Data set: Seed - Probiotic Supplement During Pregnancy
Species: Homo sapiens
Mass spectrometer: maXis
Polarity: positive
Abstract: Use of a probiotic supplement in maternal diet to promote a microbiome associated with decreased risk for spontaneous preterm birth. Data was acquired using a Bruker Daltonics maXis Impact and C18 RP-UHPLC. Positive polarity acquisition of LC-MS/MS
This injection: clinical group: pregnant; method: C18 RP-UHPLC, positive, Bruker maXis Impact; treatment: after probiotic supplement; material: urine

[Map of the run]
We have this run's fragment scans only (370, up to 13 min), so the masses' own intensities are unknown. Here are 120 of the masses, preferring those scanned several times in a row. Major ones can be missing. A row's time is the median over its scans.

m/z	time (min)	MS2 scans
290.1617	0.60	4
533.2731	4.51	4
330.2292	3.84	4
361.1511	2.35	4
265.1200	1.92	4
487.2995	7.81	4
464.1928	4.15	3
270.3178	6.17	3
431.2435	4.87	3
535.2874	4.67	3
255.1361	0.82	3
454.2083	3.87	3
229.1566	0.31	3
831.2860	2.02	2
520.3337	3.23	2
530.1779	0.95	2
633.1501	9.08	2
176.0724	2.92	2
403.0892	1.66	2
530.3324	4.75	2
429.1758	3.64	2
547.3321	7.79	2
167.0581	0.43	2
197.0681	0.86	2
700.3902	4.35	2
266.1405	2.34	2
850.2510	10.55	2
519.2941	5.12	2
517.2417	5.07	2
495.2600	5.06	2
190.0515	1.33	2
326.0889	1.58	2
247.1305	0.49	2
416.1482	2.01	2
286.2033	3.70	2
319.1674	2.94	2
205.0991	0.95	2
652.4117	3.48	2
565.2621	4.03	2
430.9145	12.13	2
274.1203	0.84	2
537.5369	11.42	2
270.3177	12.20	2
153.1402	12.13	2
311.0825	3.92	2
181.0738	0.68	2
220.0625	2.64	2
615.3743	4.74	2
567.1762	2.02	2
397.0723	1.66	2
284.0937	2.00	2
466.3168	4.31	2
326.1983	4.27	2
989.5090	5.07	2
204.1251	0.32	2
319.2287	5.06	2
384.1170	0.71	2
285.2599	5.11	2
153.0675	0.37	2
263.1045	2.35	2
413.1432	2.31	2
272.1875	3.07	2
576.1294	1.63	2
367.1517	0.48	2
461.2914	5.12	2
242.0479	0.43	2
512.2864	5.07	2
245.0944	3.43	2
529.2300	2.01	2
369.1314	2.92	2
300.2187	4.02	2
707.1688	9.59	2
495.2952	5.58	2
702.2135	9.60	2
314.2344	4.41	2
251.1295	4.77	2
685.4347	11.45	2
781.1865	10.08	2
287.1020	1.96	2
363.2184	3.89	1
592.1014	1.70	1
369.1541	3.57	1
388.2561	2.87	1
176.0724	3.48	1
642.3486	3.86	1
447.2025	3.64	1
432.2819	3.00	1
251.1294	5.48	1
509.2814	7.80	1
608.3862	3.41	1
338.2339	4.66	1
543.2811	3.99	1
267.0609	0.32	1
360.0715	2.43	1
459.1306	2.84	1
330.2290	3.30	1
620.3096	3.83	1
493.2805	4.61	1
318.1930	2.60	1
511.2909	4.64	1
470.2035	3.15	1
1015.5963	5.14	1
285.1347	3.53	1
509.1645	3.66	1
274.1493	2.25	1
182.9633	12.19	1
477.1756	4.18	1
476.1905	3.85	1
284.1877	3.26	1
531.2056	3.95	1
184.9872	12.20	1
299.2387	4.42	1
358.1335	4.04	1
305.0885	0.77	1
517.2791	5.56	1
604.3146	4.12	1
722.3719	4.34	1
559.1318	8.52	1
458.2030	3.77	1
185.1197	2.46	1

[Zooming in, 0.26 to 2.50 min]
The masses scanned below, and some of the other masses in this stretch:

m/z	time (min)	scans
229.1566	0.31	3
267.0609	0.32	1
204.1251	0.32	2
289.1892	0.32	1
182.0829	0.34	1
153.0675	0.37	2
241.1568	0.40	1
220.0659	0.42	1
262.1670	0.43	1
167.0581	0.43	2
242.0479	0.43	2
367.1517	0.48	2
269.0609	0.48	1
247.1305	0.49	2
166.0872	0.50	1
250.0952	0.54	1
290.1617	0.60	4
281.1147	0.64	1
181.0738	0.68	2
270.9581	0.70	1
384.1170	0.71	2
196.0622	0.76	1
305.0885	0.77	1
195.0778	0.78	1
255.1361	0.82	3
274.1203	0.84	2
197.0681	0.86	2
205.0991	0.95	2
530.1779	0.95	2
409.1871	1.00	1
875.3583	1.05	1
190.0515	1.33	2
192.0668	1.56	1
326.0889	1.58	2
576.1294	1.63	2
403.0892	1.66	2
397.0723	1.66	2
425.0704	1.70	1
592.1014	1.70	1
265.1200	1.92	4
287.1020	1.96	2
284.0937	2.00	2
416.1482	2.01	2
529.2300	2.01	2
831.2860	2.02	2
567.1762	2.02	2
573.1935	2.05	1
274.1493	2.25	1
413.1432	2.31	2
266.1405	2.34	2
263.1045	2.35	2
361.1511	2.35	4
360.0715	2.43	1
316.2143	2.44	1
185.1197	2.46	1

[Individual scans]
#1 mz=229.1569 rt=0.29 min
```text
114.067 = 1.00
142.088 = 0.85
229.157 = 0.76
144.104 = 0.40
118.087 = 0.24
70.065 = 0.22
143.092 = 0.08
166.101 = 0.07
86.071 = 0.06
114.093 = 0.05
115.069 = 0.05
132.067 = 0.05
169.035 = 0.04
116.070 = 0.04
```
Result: Tentatively Tmap, CC(C(=O)N1CCCC1C(=O)[O-])[N+](C)(C)C (C11H21N2O3, [M]+). This scan alone may not settle the call. Confidence 0.59.
Candidates, with the chance of each: Tmap, CC(C(=O)N1CCCC1C(=O)[O-])[N+](C)(C)C as [M]+: 0.59 | C[N+](C)(C)CCC(=O)N1CCCC1C(=O)O as [M]+ (in silico): 0.03 | other: 0.38
Annotated peaks: 70.065 C4H8N+ | 114.093 C6H12NO+ | 118.087 C5H12NO2+ | 132.067 C5H10NO3+ (loss of C6H11N) | 142.088 C7H12NO2+ (loss of C4H9NO) | 144.104 C7H14NO2+ (loss of C4H7NO) | 229.157 precursor

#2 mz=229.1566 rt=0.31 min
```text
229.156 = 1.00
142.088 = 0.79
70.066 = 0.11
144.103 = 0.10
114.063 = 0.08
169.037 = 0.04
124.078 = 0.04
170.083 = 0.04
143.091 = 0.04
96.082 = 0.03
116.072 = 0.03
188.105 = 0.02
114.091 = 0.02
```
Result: Tentatively Tmap, CC(C(=O)N1CCCC1C(=O)[O-])[N+](C)(C)C (C11H21N2O3, [M]+). Confidence 0.65.
Candidates, with the chance of each: Tmap, CC(C(=O)N1CCCC1C(=O)[O-])[N+](C)(C)C as [M]+: 0.65 | C[N+](C)(C)CCC(=O)N1CCCC1C(=O)O as [M]+ (in silico): 0.03 | other: 0.32
Annotated peaks: 70.066 C4H8N+ | 96.082 C6H10N+ | 124.078 C7H10NO+ | 142.088 C7H12NO2+ (loss of C4H9NO) | 144.103 C7H14NO2+ (loss of C4H7NO) | 170.083 C8H12NO3+ (loss of C3H9N) | 229.156 precursor

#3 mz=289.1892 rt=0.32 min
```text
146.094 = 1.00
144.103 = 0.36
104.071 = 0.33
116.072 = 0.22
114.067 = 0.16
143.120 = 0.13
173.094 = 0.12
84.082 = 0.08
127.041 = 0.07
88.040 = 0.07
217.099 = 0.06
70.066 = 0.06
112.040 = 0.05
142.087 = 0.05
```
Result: Small ions: 116.072 C5H10NO2+, 104.071 C4H10NO2+, 88.040 C3H6NO2+, 84.082 C5H10N+, 70.066 C4H8N+. Candidate ion formulas, none certain: C12H25N4O4+ 0.19.

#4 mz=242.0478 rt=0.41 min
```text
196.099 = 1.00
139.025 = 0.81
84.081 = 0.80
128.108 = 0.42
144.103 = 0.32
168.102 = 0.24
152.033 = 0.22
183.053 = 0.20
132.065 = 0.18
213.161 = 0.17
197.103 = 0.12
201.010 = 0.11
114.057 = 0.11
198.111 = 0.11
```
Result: Ion C8H13NNaO4S+, likely [M+Na]+ of C8H13NO4S; structure open. Confidence 0.86. Likely class: Carboxylic acids and derivatives. Another ion of the same compound would help confirm this.
Annotated peaks: 84.081 C5H10N+ | 114.057 C5H8NO2+ | 132.065 C5H10NO3+ | 152.033 C5H7NNaO3+ (loss of C3H6OS)

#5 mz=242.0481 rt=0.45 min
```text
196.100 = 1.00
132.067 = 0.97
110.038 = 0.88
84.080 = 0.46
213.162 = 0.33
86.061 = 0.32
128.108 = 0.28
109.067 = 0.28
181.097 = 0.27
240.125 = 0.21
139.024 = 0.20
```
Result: Ion C8H13NNaO4S+, likely [M+Na]+ of C8H13NO4S; structure open. Confidence 0.87. Likely class: Carboxylic acids and derivatives. Another ion of the same compound would help confirm this.
Annotated peaks: 84.080 C5H10N+ | 86.061 C4H8NO+ | 109.067 C7H9O+ | 132.067 C5H10NO3+

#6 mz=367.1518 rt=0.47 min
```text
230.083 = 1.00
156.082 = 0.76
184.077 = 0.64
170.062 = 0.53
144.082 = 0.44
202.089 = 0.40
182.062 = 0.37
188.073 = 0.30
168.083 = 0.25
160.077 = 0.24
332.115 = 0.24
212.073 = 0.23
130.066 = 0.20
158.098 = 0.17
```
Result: The ion at 184.077 would be the monomer if this is a proton-bound dimer. Losses from the precursor: H2O + NH3 to 332.115. Candidate ion formulas, none certain: C17H23N2O7+ 0.41; C18H27N2O2S2+ 0.09.

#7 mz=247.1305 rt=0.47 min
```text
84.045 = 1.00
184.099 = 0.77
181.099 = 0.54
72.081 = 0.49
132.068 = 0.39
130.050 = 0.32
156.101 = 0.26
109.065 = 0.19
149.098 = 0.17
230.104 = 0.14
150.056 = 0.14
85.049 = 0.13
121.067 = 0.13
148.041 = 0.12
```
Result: Tentatively gamma-glutamylvaline, CC(C)C(NC(=O)CCC(N)C(=O)O)C(=O)O (C10H18N2O5, [M+H]+). Confidence 0.50. Likely class: Carboxylic acids and derivatives.
Candidates for C10H18N2O5 [M+H]+, with the chance of each: gamma-glutamylvaline, CC(C)C(NC(=O)CCC(N)C(=O)O)C(=O)O: 0.50 | 2-amino-5-[[(1S)-1-carboxybutyl]amino]-5-oxopentanoic acid, CCCC(NC(=O)CCC(N)C(=O)O)C(=O)O: 0.04 | H-glu-val-oh, CC(C)C(NC(=O)C(N)CCC(=O)O)C(=O)O: 0.03 | other: 0.43
Annotated peaks: 72.081 C4H10N+ | 84.045 C4H6NO+ | 109.065 C7H9O+ | 121.067 C8H9O+ | 130.050 C5H8NO3+ | 132.068 C5H10NO3+ | 148.041 C8H6NO2+ | 150.056 C8H8NO2+ | 181.099 C9H13N2O2+ | 184.099 C9H14NO3+ (loss of CH5NO2) | 230.104 C10H16NO5+ (loss of NH3)

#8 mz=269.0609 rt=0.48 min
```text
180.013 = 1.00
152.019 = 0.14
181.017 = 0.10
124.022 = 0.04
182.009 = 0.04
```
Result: Ion C11H13N2O4S+, likely [M+H]+ of C11H12N2O4S; structure open. Confidence 0.71.
Annotated peaks: 124.022 C6H6NS+ | 152.019 C7H6NOS+ | 180.013 C8H6NO2S+ (loss of C3H7NO2)

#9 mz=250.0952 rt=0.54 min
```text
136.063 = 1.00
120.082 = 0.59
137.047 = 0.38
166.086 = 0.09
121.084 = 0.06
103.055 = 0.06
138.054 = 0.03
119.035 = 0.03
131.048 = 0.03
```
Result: Tentative composition C10H12N5O3+. Another ion of the same compound would help confirm this. Confidence 0.83.
Annotated peaks: 120.082 C8H10N+ | 136.063 C5H6N5+ | 137.047 C5H5N4O+

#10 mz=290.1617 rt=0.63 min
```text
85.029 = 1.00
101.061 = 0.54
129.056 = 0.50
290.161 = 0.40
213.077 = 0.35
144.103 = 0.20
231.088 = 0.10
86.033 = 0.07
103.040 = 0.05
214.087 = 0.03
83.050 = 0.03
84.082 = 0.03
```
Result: Tentatively the lipid CAR 6:1;O2 (C13H23NO6, [M+H]+). Confidence 0.75.
Annotated peaks: 85.029 C4H5O2+ | 101.061 C5H9O2+ | 103.040 C4H7O3+ | 129.056 C6H9O3+ | 144.103 C7H14NO2+ | 213.077 C10H13O5+ | 231.088 C10H15O6+ (loss of C3H9N) | 290.161 precursor

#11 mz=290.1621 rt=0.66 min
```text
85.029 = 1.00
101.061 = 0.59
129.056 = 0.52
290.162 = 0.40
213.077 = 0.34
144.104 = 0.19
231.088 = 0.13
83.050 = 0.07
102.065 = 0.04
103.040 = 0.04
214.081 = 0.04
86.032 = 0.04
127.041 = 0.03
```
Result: Tentatively the lipid CAR 6:1;O2 (C13H23NO6, [M+H]+). Confidence 0.75.
Annotated peaks: 83.050 C5H7O+ | 85.029 C4H5O2+ | 101.061 C5H9O2+ | 103.040 C4H7O3+ | 129.056 C6H9O3+ | 144.104 C7H14NO2+ | 213.077 C10H13O5+ | 231.088 C10H15O6+ (loss of C3H9N) | 290.162 precursor

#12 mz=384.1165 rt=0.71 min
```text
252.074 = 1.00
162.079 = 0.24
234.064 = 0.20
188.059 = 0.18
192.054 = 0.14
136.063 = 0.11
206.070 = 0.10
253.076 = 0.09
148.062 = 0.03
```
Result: [M+H]+, C14H17N5O8, O=C(O)CC(Nc1ncnc2c1ncn2C1OC(CO)C(O)C1O)C(=O)O, S-N6-succinyladenosine [level 2]. Class: Purine nucleosides.

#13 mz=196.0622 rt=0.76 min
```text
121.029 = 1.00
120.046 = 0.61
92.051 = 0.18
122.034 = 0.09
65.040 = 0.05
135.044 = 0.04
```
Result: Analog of Methyl-N-phenylcarbamate (COC(=O)Nc1ccccc1); mass difference +43.9898, +CO2. That gives C9H9NO4 ([M+H]+). Most simply a carboxyl group added, position undetermined. The formula is firmer than the structure.
Annotated peaks: 65.040 C5H5+ | 92.051 C6H6N+ | 120.046 C7H6NO+ (loss of C2H4O3) | 121.029 C7H5O2+ (loss of C2H5NO2) | 135.044 C8H7O2+ (loss of CH3NO2)

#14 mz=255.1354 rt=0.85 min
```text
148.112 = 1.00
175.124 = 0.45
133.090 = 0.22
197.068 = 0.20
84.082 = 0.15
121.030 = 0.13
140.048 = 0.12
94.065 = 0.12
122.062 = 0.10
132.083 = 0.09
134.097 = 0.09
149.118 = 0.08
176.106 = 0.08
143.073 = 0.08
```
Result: Ion C12H19N2O4+, likely [M+H]+ of C12H18N2O4; structure open. Confidence 0.87.
Annotated peaks: 84.082 C5H10N+ | 94.065 C6H8N+ | 121.030 C7H5O2+ | 122.062 C7H8NO+ | 132.083 C9H10N+ | 134.097 C9H12N+ | 143.073 C7H11O3+ | 148.112 C10H14N+ | 175.124 C11H15N2+ (loss of CH4O4)

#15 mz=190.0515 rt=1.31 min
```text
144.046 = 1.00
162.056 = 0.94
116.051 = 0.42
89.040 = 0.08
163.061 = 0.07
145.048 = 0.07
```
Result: Likely Kynurenic acid, O=C(O)c1cc(=O)c2ccccc2[nH]1 (C10H7NO3, [M+H]+). Confidence 0.78. Likely class: Quinolines and derivatives.
Candidates for C10H7NO3 [M+H]+, with the chance of each: Kynurenic acid, O=C(O)c1cc(=O)c2ccccc2[nH]1: 0.78 | 8-hydroxy-2-quinolinecarboxylic acid, O=C(O)c1ccc2cccc(O)c2n1: 0.05 | other: 0.17
Annotated peaks: 89.040 C7H5+ | 116.051 C8H6N+ (loss of C2H2O3) | 144.046 C9H6NO+ (loss of CH2O2) | 162.056 C9H8NO2+ (loss of CO)

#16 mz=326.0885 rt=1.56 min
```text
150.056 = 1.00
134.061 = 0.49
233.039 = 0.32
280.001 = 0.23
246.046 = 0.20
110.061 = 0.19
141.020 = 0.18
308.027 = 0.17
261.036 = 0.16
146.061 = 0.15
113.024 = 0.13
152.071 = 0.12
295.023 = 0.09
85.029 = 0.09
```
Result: Ion C14H16NO8+, likely [M+H]+ of C14H15NO8; structure open. Confidence 0.87. Likely class: Organooxygen compounds.
Annotated peaks: 85.029 C4H5O2+ | 110.061 C6H8NO+ | 113.024 C5H5O3+ | 134.061 C8H8NO+ | 141.020 C6H5O4+ | 146.061 C9H8NO+ | 150.056 C8H8NO2+ | 152.071 C8H10NO2+

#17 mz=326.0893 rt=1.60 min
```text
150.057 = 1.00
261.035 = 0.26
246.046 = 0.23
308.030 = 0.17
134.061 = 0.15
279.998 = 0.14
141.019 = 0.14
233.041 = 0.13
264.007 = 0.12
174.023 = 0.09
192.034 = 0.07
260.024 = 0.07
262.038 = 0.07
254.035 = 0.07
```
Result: Ion C14H16NO8+, likely [M+H]+ of C14H15NO8; structure open. Confidence 0.89. Likely class: Organooxygen compounds.
Annotated peaks: 134.061 C8H8NO+ | 141.019 C6H5O4+ | 150.057 C8H8NO2+

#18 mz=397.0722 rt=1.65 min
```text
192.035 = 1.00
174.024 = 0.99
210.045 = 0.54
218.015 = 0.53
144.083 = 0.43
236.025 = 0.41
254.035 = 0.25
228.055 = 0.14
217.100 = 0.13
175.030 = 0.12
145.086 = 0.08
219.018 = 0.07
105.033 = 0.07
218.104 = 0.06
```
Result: Candidate ion formulas, none certain: C16H17N2O8S+ 0.17.

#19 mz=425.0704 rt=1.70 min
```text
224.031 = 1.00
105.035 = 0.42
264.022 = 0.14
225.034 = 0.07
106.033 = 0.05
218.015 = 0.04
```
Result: Candidate ion formulas, none certain: C14H21N2O9S2+ 0.12.

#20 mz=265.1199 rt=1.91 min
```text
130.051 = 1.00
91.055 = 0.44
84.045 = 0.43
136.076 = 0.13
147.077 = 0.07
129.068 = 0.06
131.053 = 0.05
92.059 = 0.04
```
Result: [M+H]+ of Phenylacetylglutamine (C13H16N2O4); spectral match. NC(=O)CCC(NC(=O)Cc1ccccc1)C(=O)O. Belongs to Carboxylic acids and derivatives.
Annotated peaks: 84.045 C4H6NO+ | 91.055 C7H7+ benzyl/tropylium | 129.068 C5H9N2O2+ | 130.051 C5H8NO3+ (piece *C(CCC(N)=O)C(=O)O) | 136.076 C8H10NO+ (piece *NC(=O)Cc1ccccc1) | 147.077 C5H11N2O3+ (piece *NC(CCC(N)=O)C(=O)O)

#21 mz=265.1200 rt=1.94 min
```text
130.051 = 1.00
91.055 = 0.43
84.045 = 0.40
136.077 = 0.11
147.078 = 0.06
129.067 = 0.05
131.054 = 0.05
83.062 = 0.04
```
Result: Putatively Phenylacetylglutamine (C13H16N2O4, [M+H]+): NC(=O)CCC(NC(=O)Cc1ccccc1)C(=O)O. Compound class: Organic acids and derivatives > Carboxylic acids and derivatives.
Annotated peaks: 83.062 C4H7N2+ | 84.045 C4H6NO+ | 91.055 C7H7+ benzyl/tropylium | 129.067 C5H9N2O2+ | 130.051 C5H8NO3+ (piece *C(CCC(N)=O)C(=O)O) | 136.077 C8H10NO+ (piece *NC(=O)Cc1ccccc1) | 147.078 C5H11N2O3+ (piece *NC(CCC(N)=O)C(=O)O)

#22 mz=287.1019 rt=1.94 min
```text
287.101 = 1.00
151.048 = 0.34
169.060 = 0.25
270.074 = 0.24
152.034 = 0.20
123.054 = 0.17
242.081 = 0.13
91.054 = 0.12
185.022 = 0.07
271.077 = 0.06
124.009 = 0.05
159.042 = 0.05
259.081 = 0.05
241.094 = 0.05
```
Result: Comes out with scan 20, and together they fit one molecule, C13H16N2O4, as [M+H]+ there and [M+Na]+ here. Best structure, with high confidence: Phenylacetylglutamine, NC(=O)CCC(NC(=O)Cc1ccccc1)C(=O)O (C13H16N2O4, [M+Na]+). Confidence 0.95. Likely class: Carboxylic acids and derivatives.
Candidates for C13H16N2O4 [M+Na]+, with the chance of each: Phenylacetylglutamine, NC(=O)CCC(NC(=O)Cc1ccccc1)C(=O)O: 0.95 | other: 0.05
Annotated peaks: 123.054 C4H8N2NaO+ | 151.048 C5H8N2NaO2+ | 152.034 C5H7NNaO3+ | 169.060 C5H10N2NaO3+ | 185.022 C9H6NaO3+ | 242.081 C12H13NNaO3+ (loss of CH3NO) | 270.074 C13H13NNaO4+ (loss of NH3) | 287.101 precursor

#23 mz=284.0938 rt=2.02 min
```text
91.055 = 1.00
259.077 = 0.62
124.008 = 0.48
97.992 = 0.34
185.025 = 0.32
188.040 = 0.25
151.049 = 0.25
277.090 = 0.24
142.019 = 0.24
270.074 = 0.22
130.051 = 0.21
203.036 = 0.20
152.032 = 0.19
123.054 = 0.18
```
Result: Unknown.

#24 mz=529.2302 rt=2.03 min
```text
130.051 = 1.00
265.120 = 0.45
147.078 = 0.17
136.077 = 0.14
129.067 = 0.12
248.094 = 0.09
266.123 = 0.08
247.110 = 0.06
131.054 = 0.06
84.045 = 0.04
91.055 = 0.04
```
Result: Composition C26H33N4O8+; not identified further. Confidence 1.00. Likely class: Carboxylic acids and derivatives.
Annotated peaks: 129.067 C5H9N2O2+ | 130.051 C5H8NO3+ | 136.077 C8H10NO+ | 147.078 C5H11N2O3+ | 247.110 C13H15N2O3+ | 248.094 C13H14NO4+ | 265.120 C13H17N2O4+

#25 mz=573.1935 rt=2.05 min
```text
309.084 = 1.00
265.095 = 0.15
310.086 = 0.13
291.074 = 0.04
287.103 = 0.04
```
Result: Candidate ion formulas, none certain: C24H33N2O14+ 0.09.

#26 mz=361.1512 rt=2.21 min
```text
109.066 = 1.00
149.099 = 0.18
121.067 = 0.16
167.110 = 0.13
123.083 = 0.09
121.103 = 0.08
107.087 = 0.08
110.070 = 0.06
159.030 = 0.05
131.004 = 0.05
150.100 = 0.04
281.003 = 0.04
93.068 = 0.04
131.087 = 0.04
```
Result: Ion C16H25O9+, likely [M+H]+ of C16H24O9; structure open. Confidence 0.94.
Annotated peaks: 107.087 C8H11+ | 109.066 C7H9O+ | 121.067 C8H9O+ | 121.103 C9H13+ | 123.083 C8H11O+ | 149.099 C10H13O+ | 159.030 C6H7O5+ | 167.110 C10H15O2+

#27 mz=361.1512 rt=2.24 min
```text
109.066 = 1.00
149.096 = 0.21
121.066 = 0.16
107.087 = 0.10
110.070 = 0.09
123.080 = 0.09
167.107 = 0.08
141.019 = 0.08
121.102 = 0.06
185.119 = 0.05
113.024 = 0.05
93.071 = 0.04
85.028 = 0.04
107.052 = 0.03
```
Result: Ion C16H25O9+, likely [M+H]+ of C16H24O9; structure open. Confidence 0.95.
Annotated peaks: 93.071 C7H9+ | 107.087 C8H11+ | 109.066 C7H9O+ | 113.024 C5H5O3+ | 121.066 C8H9O+ | 121.102 C9H13+ | 123.080 C8H11O+ | 141.019 C6H5O4+ | 149.096 C10H13O+ | 167.107 C10H15O2+ | 185.119 C10H17O3+

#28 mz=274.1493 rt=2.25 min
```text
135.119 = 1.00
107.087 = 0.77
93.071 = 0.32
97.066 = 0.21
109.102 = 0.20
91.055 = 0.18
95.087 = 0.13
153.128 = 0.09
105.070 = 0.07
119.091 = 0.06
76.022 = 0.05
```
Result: Tentative composition C13H24NO3S+. Confidence 0.73.
Annotated peaks: 76.022 C2H6NS+ | 91.055 C7H7+ | 93.071 C7H9+ | 95.087 C7H11+ | 97.066 C6H9O+ | 105.070 C8H9+ | 107.087 C8H11+ | 109.102 C8H13+ | 119.091 C6H15S+ | 135.119 C10H15+ | 153.128 C10H17O+

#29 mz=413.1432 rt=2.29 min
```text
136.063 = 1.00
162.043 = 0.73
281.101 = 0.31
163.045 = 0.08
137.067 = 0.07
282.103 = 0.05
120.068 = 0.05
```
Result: N6-Threonylcarbamoyladenosine, C15H20N6O8, [M+H]+, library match (level 2). SMILES CC(O)C(NC(=O)Nc1ncnc2c1ncn2C1OC(CO)C(O)C1O)C(=O)O. Belongs to Nucleosides, nucleotides, and analogues > Purine nucleosides.
Annotated peaks: 120.068 C4H10NO3+ (piece *NC(C(=O)O)C(C)O)

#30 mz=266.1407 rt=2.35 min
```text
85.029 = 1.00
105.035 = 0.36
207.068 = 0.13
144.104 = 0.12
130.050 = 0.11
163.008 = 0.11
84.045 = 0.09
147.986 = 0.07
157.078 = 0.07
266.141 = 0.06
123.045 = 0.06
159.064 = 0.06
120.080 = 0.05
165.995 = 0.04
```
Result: Composition C14H20NO4+; not identified further. Confidence 1.00. Likely class: Benzene and substituted derivatives.
Annotated peaks: 84.045 C4H6NO+ | 85.029 C4H5O2+ | 105.035 C7H5O+ | 120.080 C8H10N+ | 123.045 C7H7O2+ | 130.050 C5H8NO3+ | 144.104 C7H14NO2+ | 207.068 C11H11O4+ (loss of C3H9N) | 266.141 precursor

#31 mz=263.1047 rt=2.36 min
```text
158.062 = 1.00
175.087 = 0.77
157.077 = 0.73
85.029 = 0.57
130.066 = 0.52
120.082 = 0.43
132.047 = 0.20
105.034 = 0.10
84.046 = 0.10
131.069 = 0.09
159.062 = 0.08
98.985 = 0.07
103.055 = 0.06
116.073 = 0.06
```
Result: Ion C13H15N2O4+, likely [M+H]+ of C13H14N2O4; structure open. Confidence 0.99.
Annotated peaks: 84.046 C4H6NO+ | 85.029 C4H5O2+ | 103.055 C8H7+ | 105.034 C7H5O+ | 116.073 C5H10NO2+ | 120.082 C8H10N+ | 130.066 C9H8N+ | 132.047 C8H6NO+ | 157.077 C10H9N2+ | 158.062 C10H8NO+ | 175.087 C10H11N2O+ (loss of C3H4O3)

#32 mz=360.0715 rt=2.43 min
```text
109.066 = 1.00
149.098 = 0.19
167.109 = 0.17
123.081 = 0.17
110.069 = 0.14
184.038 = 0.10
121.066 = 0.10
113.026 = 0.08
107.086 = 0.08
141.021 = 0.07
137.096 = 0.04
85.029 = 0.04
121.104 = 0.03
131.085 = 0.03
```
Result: Losses from the precursor: C6H8O6 to 184.038. Small ions: 113.026 C5H5O3+. Candidate ion formulas, none certain: C15H15NNaO8+ 0.29.

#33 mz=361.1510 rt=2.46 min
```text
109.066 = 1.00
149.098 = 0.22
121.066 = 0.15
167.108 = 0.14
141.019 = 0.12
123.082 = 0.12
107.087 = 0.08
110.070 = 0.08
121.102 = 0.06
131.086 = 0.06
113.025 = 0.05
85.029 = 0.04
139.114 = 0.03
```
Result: Ion C16H25O9+, likely [M+H]+ of C16H24O9; structure open. Confidence 0.96.
Annotated peaks: 85.029 C4H5O2+ | 107.087 C8H11+ | 109.066 C7H9O+ | 113.025 C5H5O3+ | 121.066 C8H9O+ | 121.102 C9H13+ | 123.082 C8H11O+ | 131.086 C10H11+ | 141.019 C6H5O4+ | 149.098 C10H13O+ | 167.108 C10H15O2+

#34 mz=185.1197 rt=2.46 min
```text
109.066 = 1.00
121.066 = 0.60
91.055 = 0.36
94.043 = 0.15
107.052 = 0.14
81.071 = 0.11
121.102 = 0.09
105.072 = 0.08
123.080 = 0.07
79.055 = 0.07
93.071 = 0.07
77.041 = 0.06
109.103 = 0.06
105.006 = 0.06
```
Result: Ion C10H17O3+, likely [M+H]+ of C10H16O3; structure open. Confidence 0.87.
Annotated peaks: 77.041 C6H5+ | 79.055 C6H7+ | 81.071 C6H9+ | 91.055 C7H7+ | 93.071 C7H9+ (loss of C3H8O3) | 105.072 C8H9+ | 107.052 C7H7O+ | 109.066 C7H9O+ (loss of C3H8O2) | 109.103 C8H13+ (loss of C2H4O3) | 121.066 C8H9O+ | 121.102 C9H13+ (loss of CH2O2 + H2O) | 123.080 C8H11O+ (loss of C2H6O2)

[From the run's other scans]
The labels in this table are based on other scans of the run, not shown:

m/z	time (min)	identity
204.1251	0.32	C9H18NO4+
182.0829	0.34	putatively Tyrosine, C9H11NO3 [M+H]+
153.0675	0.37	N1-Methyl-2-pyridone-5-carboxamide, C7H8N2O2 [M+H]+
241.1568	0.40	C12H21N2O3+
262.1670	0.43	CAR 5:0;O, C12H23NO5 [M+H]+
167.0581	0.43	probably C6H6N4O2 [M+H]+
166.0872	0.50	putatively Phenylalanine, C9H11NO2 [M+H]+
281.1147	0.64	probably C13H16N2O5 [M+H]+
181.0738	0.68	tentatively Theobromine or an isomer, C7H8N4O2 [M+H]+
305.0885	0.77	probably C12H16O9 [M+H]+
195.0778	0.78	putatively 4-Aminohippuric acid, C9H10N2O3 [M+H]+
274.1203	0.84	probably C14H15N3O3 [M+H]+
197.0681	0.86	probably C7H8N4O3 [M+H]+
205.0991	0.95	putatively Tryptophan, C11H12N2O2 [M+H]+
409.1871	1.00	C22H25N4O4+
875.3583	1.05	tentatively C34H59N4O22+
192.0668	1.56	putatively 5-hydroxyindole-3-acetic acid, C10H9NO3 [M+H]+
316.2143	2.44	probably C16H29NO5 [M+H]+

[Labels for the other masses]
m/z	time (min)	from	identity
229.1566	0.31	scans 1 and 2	tentatively Tmap, C11H21N2O3 [M]+
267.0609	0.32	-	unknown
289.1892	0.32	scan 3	unknown
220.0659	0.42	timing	probably [M+H]+ of the molecule that gives 242.0479 (C8H13NO4S)
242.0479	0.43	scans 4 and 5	probably C8H13NO4S [M+Na]+
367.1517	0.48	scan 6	unknown
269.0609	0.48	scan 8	probably C11H12N2O4S [M+H]+
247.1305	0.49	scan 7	tentatively gamma-glutamylvaline, C10H18N2O5 [M+H]+
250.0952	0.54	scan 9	tentatively C10H12N5O3+
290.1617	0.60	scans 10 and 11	tentatively CAR 6:1;O2, C13H23NO6 [M+H]+
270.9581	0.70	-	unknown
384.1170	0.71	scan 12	putatively S-N6-succinyladenosine, C14H17N5O8 [M+H]+
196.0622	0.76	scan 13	probably C9H9NO4 [M+H]+
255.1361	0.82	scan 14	probably C12H18N2O4 [M+H]+
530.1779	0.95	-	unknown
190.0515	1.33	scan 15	likely Kynurenic acid, C10H7NO3 [M+H]+
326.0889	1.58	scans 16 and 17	probably C14H15NO8 [M+H]+
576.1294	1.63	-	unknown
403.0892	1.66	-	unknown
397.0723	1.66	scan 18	unknown
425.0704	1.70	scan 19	unknown
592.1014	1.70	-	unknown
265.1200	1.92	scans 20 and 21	putatively Phenylacetylglutamine, C13H16N2O4 [M+H]+
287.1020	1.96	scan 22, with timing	probably [M+Na]+ of the molecule that gives 265.1200 (putatively Phenylacetylglutamine)
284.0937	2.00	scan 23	unknown
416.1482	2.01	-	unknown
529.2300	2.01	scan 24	C26H33N4O8+
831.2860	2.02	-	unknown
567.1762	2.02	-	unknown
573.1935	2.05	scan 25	unknown
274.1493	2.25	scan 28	tentatively C13H24NO3S+
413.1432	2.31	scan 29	putatively N6-Threonylcarbamoyladenosine, C15H20N6O8 [M+H]+
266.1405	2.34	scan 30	C14H20NO4+
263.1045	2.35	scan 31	probably C13H14N2O4 [M+H]+
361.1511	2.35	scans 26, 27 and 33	probably C16H24O9 [M+H]+
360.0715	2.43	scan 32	unknown
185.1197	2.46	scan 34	probably C10H16O3 [M+H]+

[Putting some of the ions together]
- At 0.43 min, 2 masses probably come from one molecule, C8H13NO4S: 242.0479 [M+Na]+ and 220.0659 [M+H]+.
- At 1.92 min, 2 masses probably come from one molecule, putatively Phenylacetylglutamine (C13H16N2O4): 265.1200 [M+H]+ and 287.1020 [M+Na]+.